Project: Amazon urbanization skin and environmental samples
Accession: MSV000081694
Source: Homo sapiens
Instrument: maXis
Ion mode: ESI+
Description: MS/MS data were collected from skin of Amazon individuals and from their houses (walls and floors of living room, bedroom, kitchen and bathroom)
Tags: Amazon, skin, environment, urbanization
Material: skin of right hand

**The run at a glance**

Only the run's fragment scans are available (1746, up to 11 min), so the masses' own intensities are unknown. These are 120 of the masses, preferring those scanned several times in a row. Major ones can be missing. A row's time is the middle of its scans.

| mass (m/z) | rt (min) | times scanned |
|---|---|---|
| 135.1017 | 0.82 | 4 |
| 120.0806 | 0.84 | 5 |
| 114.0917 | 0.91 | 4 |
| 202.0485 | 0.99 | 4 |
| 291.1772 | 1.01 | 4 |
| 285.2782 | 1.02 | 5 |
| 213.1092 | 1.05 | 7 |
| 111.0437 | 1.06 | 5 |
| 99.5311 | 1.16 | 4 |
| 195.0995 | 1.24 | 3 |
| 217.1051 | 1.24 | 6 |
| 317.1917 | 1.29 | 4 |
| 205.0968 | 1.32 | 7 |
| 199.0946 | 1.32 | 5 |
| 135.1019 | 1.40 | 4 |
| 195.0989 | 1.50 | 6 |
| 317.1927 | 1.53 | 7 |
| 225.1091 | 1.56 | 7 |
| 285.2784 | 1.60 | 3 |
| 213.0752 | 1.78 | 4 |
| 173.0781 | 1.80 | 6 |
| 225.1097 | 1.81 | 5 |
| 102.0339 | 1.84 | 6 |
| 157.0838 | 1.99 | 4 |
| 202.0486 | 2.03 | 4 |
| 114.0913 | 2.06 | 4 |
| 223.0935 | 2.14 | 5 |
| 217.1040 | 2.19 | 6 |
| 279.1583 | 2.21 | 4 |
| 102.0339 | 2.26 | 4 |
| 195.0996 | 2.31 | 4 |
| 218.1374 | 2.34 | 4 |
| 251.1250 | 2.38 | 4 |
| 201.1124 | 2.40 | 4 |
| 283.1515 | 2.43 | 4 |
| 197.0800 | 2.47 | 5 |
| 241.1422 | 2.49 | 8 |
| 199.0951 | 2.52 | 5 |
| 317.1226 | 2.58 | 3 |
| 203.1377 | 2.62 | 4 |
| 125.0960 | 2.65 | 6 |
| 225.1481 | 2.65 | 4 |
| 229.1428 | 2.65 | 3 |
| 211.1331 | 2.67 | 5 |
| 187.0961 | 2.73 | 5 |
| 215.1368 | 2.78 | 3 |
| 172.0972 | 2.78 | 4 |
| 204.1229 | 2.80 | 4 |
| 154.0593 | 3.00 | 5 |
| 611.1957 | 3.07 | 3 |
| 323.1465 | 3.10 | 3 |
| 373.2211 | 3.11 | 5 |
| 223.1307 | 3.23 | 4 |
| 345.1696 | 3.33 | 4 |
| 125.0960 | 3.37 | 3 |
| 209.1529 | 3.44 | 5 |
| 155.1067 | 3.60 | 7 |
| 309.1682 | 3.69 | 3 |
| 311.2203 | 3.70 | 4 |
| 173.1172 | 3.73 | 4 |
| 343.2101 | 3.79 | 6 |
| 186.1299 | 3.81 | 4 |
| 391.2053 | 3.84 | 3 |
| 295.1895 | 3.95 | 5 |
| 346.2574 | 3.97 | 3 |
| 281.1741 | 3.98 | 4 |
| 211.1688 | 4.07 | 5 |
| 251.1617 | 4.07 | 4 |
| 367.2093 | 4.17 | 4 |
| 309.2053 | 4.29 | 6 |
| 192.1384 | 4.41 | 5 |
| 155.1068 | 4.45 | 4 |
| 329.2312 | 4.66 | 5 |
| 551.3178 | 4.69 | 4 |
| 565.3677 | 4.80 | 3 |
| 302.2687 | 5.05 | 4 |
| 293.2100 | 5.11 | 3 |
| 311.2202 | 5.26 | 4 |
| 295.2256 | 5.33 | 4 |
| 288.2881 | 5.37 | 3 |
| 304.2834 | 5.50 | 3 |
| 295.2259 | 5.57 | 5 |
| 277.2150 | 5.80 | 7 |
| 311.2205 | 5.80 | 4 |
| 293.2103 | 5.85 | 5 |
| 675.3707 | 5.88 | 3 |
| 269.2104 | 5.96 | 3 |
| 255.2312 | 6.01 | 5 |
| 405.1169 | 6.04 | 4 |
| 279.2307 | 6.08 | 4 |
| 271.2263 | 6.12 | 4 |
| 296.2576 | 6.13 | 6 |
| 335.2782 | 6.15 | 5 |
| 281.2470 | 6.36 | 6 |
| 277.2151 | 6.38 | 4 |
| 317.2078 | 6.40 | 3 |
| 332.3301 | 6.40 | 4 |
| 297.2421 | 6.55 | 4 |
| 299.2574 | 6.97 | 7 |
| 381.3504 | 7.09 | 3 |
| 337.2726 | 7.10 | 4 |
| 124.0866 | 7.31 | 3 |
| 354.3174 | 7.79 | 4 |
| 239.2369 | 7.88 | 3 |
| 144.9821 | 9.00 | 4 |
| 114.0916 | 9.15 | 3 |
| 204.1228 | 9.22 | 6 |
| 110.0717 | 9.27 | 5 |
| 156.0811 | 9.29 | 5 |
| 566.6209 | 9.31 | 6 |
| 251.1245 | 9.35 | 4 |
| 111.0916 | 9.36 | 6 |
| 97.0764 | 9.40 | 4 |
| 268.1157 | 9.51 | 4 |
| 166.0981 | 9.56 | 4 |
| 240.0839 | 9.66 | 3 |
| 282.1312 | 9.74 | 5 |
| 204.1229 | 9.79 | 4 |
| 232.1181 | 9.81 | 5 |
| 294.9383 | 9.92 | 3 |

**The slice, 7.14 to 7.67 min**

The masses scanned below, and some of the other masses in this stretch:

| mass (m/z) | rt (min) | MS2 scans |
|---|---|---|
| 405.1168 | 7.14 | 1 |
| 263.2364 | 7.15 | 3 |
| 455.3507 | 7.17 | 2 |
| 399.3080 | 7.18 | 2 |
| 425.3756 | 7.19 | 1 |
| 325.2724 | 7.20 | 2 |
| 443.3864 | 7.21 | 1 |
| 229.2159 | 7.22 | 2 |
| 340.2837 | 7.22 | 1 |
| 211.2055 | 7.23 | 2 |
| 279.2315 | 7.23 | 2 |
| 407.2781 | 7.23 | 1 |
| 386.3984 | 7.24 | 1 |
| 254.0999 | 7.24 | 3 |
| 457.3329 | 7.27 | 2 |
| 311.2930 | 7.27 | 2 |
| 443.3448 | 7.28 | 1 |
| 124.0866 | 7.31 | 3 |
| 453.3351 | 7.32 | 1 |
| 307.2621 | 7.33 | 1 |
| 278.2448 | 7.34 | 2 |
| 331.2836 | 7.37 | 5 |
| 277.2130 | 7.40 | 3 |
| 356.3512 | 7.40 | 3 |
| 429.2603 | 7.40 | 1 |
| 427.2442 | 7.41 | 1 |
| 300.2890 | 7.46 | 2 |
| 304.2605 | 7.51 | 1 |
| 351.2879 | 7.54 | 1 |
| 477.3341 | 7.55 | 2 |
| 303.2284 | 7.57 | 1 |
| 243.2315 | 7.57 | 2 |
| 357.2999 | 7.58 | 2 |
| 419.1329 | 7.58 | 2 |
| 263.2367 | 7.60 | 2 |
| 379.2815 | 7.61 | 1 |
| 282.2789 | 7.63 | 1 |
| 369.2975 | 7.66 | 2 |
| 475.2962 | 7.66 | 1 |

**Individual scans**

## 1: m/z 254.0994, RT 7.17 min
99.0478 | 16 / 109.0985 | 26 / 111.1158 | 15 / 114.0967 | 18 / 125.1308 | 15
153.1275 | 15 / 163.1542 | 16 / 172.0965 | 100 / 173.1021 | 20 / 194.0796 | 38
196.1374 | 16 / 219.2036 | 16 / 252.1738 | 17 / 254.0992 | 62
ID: Low-mass fragments fit 111.1158 C8H15+.

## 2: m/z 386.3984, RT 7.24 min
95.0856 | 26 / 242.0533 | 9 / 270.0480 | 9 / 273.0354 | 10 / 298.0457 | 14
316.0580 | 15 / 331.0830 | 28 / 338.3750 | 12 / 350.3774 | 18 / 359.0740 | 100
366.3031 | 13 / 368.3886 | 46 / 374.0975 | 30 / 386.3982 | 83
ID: Best ion formula, uncertain: C24H52NO2+. Some main peaks are unassigned, so the spectrum may be mixed.

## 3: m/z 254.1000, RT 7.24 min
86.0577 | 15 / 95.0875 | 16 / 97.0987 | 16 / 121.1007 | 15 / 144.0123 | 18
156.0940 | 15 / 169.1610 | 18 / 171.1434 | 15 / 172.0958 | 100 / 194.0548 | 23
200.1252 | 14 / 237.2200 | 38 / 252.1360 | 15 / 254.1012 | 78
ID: Low-mass fragments fit 121.1007 C9H13+.

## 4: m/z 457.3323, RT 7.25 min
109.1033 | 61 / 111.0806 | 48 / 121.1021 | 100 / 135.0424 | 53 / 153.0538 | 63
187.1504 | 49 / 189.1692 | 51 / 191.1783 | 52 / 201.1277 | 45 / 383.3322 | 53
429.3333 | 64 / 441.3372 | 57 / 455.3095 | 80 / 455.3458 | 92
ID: Composition C29H45O4+; not identified further.

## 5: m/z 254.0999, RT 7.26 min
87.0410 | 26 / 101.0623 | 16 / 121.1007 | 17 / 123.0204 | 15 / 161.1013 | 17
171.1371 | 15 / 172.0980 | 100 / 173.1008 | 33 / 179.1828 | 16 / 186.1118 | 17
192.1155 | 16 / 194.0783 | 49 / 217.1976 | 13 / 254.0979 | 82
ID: Best ion formula, uncertain: C10H17NNaO5+.

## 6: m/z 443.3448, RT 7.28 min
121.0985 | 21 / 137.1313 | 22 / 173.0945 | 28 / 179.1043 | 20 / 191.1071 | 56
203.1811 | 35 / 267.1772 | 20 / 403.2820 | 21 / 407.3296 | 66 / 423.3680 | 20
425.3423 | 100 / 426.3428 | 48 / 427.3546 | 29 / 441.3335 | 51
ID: No annotation.

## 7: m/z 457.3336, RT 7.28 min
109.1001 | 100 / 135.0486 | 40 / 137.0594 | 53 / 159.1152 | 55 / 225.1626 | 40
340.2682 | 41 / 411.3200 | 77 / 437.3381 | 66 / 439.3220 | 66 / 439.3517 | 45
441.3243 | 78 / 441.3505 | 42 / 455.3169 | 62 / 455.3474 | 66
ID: Composition C29H45O4+; not identified further. This scan alone may not settle the call.

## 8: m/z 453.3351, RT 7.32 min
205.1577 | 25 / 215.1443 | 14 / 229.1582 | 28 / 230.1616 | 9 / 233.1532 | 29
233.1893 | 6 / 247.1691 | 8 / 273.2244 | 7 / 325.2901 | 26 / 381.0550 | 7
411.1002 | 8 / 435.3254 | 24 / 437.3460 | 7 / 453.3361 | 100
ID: Best ion formula, uncertain: C30H45O3+. Confidence 0.87.
Annotated peaks:
  453.3361: C30H45O3+ precursor
  435.3254: C30H43O2+ loss of H2O
  325.2901: C24H37+
  247.1691: C16H23O2+
  233.1893: C16H25O+
  233.1532: C15H21O2+
  229.1582: C16H21O+
  215.1443: C15H19O+
  205.1577: C14H21O+

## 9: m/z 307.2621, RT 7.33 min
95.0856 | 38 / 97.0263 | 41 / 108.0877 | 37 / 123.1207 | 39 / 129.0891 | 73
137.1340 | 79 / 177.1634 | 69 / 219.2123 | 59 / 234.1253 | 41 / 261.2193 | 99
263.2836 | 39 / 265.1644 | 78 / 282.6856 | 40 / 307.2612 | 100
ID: Best ion formula, uncertain: C20H35O2+. Some main peaks are unassigned, so the spectrum may be mixed.

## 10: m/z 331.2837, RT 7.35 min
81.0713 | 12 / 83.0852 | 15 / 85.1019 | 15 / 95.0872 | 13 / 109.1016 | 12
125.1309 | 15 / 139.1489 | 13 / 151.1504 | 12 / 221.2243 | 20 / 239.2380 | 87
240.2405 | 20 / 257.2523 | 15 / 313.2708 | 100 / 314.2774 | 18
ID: Best ion formula, uncertain: C19H39O4+. This scan alone may not settle the call.

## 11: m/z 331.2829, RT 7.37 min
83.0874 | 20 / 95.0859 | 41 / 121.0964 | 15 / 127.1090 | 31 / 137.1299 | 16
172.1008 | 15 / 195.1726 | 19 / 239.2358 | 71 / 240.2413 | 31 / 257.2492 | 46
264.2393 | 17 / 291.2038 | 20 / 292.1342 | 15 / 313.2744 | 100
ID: Best ion formula, uncertain: C19H39O4+. Some main peaks are unassigned, so the spectrum may be mixed.

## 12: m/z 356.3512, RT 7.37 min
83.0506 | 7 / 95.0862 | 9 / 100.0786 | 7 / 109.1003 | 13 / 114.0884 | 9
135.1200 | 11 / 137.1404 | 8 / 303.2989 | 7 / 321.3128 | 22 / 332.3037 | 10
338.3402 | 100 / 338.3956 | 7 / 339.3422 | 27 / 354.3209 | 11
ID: Composition C22H46NO2+; not identified further. Confidence 0.98.
Annotated peaks:
  338.3402: C22H44NO+ loss of H2O
  321.3128: C22H41O+ loss of H2O + NH3
  109.1003: C8H13+
  95.0862: C7H11+

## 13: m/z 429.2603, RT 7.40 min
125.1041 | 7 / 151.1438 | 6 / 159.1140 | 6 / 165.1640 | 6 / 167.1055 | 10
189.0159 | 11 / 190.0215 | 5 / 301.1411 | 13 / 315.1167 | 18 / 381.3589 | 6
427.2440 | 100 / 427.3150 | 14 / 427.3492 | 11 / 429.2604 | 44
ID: Formula candidates: C21H37N2O7+, score 0.11. Low-mass fragments fit 165.1640 C12H21+.

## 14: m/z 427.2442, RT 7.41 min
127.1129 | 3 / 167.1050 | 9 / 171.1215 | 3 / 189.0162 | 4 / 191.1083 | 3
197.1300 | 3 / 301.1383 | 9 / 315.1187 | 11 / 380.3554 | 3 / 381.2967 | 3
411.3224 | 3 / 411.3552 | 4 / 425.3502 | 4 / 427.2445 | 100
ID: Low-mass fragments fit 127.1129 C8H15O+.

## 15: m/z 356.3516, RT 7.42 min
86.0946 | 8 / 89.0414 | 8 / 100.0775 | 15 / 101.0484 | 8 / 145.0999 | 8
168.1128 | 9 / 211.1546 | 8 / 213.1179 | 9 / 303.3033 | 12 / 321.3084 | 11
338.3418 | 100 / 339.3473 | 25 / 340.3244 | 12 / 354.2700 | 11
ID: Composition C22H46NO2+; not identified further. Confidence 0.99.
Annotated peaks:
  338.3418: C22H44NO+ loss of H2O
  303.3033: C22H39+ loss of 2 H2O + NH3

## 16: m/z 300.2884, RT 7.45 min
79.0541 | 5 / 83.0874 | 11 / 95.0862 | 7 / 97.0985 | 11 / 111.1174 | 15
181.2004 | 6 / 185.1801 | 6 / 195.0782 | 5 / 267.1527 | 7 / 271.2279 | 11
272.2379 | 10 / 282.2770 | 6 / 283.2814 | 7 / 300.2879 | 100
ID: Best ion formula, uncertain: C18H38NO2+.

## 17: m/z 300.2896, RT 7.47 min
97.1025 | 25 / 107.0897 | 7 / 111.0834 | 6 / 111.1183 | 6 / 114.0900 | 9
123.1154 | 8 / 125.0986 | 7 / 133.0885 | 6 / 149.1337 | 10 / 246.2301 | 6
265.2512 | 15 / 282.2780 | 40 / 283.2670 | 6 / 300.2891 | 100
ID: Best ion formula, uncertain: C18H38NO2+. This scan alone may not settle the call.

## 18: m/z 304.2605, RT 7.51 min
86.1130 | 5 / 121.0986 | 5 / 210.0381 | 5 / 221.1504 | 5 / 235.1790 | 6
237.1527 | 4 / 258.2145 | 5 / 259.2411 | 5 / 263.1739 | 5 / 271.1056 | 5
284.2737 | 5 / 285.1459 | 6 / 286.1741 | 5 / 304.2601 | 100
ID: Best ion formula, uncertain: C18H35NNaO+. Another ion of the same compound would help confirm this.

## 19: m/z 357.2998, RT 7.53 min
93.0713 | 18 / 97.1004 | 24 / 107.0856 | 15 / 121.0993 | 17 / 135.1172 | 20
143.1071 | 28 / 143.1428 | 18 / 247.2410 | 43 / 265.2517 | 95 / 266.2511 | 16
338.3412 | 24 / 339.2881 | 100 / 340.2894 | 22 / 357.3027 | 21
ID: Ion C21H41O4+, likely [M+H]+ of C21H40O4; structure open. Confidence 0.98.
Annotated peaks:
  357.3027: C21H41O4+ precursor
  339.2881: C21H39O3+ loss of H2O
  265.2517: C18H33O+ loss of C3H8O3
  247.2410: C18H31+
  143.1428: C9H19O+
  143.1071: C8H15O2+
  135.1172: C10H15+
  107.0856: C8H11+
  97.1004: C7H13+

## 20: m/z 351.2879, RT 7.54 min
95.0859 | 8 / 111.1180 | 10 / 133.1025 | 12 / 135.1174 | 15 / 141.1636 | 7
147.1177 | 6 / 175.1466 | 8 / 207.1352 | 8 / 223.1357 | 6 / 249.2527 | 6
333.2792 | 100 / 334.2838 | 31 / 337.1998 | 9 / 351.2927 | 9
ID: Best ion formula, uncertain: C22H39O3+. Confidence 0.54.
Annotated peaks:
  351.2927: C22H39O3+ precursor
  333.2792: C22H37O2+ loss of H2O
  147.1177: C11H15+
  141.1636: C10H21+
  135.1174: C10H15+
  95.0859: C7H11+

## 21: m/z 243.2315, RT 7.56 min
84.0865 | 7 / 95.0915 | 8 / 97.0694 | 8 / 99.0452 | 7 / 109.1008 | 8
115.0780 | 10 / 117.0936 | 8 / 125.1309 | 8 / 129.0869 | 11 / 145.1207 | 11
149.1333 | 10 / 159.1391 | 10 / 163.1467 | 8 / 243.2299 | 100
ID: Best ion formula, uncertain: C15H31O2+.

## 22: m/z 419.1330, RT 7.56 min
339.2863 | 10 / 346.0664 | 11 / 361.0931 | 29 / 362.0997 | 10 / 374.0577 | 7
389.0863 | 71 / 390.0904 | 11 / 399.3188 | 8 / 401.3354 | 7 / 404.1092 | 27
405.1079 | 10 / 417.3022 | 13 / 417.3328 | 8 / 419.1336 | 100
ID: Tentatively COc1ccc(-c2oc3c(OC)c(OC)c(OC)c(O)c3c(=O)c2OC)cc1OC or a related isomer (C21H22O9, [M+H]+). Confidence 0.57. Class: Flavonoids.
Annotated peaks:
  419.1336: C21H23O9+ precursor
  404.1092: C20H20O9+•
  389.0863: C19H17O9+ loss of C2H6
  362.0997: C18H18O8+•
  361.0931: C18H17O8+ loss of C3H6O
  346.0664: C17H14O8+•

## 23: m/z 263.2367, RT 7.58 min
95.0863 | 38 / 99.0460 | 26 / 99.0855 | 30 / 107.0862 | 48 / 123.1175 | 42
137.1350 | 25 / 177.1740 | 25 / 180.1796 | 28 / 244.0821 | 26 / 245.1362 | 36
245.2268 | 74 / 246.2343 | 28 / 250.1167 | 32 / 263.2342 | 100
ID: Formula candidates: C18H31O+, score 0.87. Under C18H31O+: fragment formulas: 245.2268 C18H29+, 123.1175 C9H15+, 107.0862 C8H11+, 95.0863 C7H11+. Losses from the precursor: H2O to 245.2268.

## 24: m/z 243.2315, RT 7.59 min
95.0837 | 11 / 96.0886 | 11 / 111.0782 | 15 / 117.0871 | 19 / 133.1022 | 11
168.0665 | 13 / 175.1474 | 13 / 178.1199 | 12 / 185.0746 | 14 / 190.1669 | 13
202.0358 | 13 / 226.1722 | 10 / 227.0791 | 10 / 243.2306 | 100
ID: Best ion formula, uncertain: C15H31O2+. Some main peaks are unassigned, so the spectrum may be mixed.

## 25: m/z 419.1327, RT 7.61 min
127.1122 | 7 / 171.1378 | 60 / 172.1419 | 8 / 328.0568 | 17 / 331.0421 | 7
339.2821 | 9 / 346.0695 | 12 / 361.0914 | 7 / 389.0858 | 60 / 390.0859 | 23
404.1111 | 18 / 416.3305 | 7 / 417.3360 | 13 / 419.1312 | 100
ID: Ion C21H23O9+, likely [M+H]+ of C21H22O9; structure open. Confidence 0.89. Class: Flavonoids.
Annotated peaks:
  419.1312: C21H23O9+ precursor
  404.1111: C20H20O9+•
  389.0858: C19H17O9+ loss of C2H6
  361.0914: C18H17O8+ loss of C3H6O
  346.0695: C17H14O8+•
  328.0568: C17H12O7+•
  127.1122: C8H15O+

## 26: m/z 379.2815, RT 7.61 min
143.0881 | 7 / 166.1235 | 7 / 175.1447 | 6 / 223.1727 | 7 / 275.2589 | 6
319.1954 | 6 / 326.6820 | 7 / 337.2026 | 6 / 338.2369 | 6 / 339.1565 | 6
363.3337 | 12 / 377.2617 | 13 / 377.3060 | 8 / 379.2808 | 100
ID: Comes out with scan 19, and together they fit one molecule, C21H40O4, as [M+H]+ there and [M+Na]+ here. So this ion is probably C21H40NaO4+.

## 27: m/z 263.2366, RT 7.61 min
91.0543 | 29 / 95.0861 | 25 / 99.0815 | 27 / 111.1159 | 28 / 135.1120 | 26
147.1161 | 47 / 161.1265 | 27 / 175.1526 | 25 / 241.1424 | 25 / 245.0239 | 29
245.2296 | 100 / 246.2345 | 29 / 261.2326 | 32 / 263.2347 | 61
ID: Composition C18H31O+; not identified further.

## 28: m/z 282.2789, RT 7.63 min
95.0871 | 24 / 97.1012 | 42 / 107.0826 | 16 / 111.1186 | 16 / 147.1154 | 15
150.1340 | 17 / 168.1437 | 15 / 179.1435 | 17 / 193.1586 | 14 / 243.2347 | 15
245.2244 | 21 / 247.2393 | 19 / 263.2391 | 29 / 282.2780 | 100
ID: Best ion formula, uncertain: C18H36NO+. Some main peaks are unassigned, so the spectrum may be mixed.

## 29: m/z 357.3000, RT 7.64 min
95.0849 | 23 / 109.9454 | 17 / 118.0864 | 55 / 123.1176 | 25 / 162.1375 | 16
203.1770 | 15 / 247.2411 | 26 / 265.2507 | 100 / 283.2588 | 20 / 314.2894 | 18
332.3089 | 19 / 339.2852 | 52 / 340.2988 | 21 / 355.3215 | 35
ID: Composition C21H41O4+; not identified further. Some main peaks are unassigned, so the spectrum may be mixed.

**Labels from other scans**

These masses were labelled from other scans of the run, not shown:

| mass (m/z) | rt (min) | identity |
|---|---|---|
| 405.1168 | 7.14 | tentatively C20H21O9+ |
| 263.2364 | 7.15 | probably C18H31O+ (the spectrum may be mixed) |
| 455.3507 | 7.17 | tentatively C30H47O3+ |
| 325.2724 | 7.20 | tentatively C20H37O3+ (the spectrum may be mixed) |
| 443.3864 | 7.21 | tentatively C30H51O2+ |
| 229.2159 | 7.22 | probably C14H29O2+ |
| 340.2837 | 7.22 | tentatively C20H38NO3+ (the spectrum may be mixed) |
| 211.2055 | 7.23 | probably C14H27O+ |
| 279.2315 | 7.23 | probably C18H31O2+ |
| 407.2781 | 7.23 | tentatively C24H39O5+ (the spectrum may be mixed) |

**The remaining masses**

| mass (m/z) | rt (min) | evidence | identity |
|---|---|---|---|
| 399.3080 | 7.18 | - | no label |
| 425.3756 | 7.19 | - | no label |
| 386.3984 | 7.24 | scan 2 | tentatively C24H52NO2+ (the spectrum may be mixed) |
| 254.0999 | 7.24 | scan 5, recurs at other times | tentatively C10H17NNaO5+ (perhaps background, or a peak's tail) |
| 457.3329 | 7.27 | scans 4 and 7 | probably C29H45O4+ |
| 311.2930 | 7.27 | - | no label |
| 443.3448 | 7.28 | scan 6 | no label |
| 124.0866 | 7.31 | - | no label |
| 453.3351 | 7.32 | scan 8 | tentatively C30H45O3+ |
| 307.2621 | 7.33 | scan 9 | tentatively C20H35O2+ (the spectrum may be mixed) |
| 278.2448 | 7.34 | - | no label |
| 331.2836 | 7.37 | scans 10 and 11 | tentatively C19H39O4+ |
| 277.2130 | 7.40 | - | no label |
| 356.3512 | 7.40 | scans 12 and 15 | C22H46NO2+ |
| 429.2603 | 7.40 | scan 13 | no label |
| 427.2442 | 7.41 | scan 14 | no label |
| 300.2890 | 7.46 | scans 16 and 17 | tentatively C18H38NO2+ |
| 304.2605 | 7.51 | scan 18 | tentatively C18H35NNaO+ |
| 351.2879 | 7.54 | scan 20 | tentatively C22H39O3+ |
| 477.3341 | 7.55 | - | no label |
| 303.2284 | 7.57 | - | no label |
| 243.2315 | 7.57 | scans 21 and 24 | tentatively C15H31O2+ |
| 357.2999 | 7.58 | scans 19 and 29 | probably C21H40O4 [M+H]+ |
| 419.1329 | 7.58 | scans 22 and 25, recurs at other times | tentatively COc1ccc(-c2oc3c(OC)c(OC)c(OC)c(O)c3c(=O)c2OC)cc1OC or an isomer, C21H22O9 [M+H]+ (perhaps background, or a peak's tail) |
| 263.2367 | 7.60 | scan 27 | probably C18H31O+ |
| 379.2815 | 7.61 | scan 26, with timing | probably [M+Na]+ of the molecule that gives 357.2999 (C21H40O4) |
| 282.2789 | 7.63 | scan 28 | tentatively C18H36NO+ (the spectrum may be mixed) |
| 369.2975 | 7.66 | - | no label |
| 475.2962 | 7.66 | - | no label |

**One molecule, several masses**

- At 7.58 min, 2 masses probably come from one molecule, C21H40O4: 357.2999 [M+H]+ and 379.2815 [M+Na]+.